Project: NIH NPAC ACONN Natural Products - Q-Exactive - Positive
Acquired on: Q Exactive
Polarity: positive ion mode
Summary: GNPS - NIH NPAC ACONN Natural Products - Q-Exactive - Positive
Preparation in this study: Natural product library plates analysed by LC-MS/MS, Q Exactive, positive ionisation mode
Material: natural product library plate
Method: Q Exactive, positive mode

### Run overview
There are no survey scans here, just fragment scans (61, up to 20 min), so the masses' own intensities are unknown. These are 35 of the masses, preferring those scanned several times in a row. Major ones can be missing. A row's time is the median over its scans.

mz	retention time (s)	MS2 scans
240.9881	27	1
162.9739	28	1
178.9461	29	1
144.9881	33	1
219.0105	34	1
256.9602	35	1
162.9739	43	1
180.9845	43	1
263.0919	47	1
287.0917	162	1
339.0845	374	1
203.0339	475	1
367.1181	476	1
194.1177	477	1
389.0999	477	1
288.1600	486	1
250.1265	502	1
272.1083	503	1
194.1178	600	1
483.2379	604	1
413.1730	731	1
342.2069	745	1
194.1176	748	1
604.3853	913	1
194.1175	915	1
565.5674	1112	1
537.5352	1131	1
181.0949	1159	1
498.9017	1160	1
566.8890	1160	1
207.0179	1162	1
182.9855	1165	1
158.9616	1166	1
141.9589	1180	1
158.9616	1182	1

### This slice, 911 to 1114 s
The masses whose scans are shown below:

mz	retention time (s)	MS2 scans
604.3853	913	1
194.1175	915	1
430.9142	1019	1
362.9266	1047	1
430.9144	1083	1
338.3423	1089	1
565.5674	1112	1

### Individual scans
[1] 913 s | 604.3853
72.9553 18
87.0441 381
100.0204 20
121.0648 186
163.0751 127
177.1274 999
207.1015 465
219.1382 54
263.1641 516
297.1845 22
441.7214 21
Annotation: Likely Cc1cc(CCC(=O)OCCOCCOCCOC(=O)CCc2cc(C)c(O)c(C(C)(C)C)c2)cc(C(C)(C)C)c1O (C34H50O8, [M+NH4]+). Class: Benzene and substituted derivatives.
Chance of each structure for C34H50O8 [M+NH4]+: Cc1cc(CCC(=O)OCCOCCOCCOC(=O)CCc2cc(C)c(O)c(C(C)(C)C)c2)cc(C(C)(C)C)c1O (0.76); none of these (0.24)
Peaks: 263.1641: C16H23O3+ (piece *CCOC(=O)CCc1cc(C)c(O)c(C(C)(C)C)c1); 219.1382: C14H19O2+ (piece *C(=O)CCc1cc(C)c(O)c(C(C)(C)C)c1); 207.1015: C12H15O3+; 177.1274: C12H17O+ (piece *Cc1cc(C)c(O)c(C(C)(C)C)c1); 163.0751: C10H11O2+; 121.0648: C8H9O+; 87.0441: C4H7O2+

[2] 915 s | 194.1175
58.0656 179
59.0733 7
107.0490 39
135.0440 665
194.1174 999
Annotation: Tentatively (4-carboxyphenyl)methyl-trimethylazanium, C[N+](C)(C)Cc1ccc(C(=O)O)cc1 (C11H16NO2, [M]+).
Chance of each structure for C11H16NO2 [M]+: (4-carboxyphenyl)methyl-trimethylazanium, C[N+](C)(C)Cc1ccc(C(=O)O)cc1 (0.58); (3-carboxyphenyl)methyl-trimethylazanium, C[N+](C)(C)Cc1cccc(C(=O)O)c1 (0.06); none of these (0.36)
Peaks: 194.1174: C11H16NO2+ precursor; 135.0440: C8H7O2+ (C3H9N lost); 107.0490: C7H7O+ (C4H9NO lost); 58.0656: C3H8N+

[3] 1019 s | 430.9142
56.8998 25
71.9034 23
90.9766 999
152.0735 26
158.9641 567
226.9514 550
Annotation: Likely salt cluster ion.

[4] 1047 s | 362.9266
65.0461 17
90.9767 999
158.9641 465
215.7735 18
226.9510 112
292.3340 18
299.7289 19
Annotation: Likely salt cluster ion.

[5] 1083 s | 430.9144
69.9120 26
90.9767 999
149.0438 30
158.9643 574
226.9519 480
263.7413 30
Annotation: Likely salt cluster ion.

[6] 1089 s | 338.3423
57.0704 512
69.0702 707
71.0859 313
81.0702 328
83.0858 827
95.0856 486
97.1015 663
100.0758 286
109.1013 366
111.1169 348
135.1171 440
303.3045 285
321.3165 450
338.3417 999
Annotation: Ion C22H44NO+, likely [M+H]+ of C22H43NO; structure open. Class: Fatty Acyls.
Peaks: 338.3417: C22H44NO+ precursor; 303.3045: C22H39+ (H2O + NH3 lost); 135.1171: C10H15+; 111.1169: C8H15+; 109.1013: C8H13+; 100.0758: C5H10NO+; 97.1015: C7H13+; 95.0856: C7H11+; 83.0858: C6H11+; 81.0702: C6H9+; 71.0859: C5H11+; 69.0702: C5H9+; 57.0704: C4H9+

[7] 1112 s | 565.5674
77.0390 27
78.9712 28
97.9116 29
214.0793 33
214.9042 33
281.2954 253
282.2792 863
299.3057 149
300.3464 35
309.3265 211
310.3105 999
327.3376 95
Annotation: [M+H]+ of C36H72N2O2; probably N-[2-(hexadecanoylamino)ethyl]octadecanamide, CCCCCCCCCCCCCCCCCC(=O)NCCNC(=O)CCCCCCCCCCCCCCC or a near isomer. Class: Fatty Acyls.
Peaks: 327.3376: C20H43N2O+; 310.3105: C20H40NO+; 309.3265: C20H41N2+; 299.3057: C18H39N2O+; 282.2792: C18H36NO+; 281.2954: C18H37N2+

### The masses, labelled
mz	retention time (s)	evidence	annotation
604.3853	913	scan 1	likely Cc1cc(CCC(=O)OCCOCCOCCOC(=O)CCc2cc(C)c(O)c(C(C)(C)C)c2)cc(C(C)(C)C)c1O, C34H50O8 [M+NH4]+, usually a lab contaminant
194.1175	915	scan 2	tentatively (4-carboxyphenyl)methyl-trimethylazanium, C11H16NO2 [M]+, usually a lab contaminant
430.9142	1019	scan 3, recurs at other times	probably a salt cluster ion (perhaps background, or a peak's tail)
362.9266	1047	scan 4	probably a salt cluster ion
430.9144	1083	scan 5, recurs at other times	probably a salt cluster ion (perhaps background, or a peak's tail)
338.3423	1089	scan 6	probably C22H43NO [M+H]+
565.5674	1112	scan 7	likely N-[2-(hexadecanoylamino)ethyl]octadecanamide or an isomer, C36H72N2O2 [M+H]+, usually a lab contaminant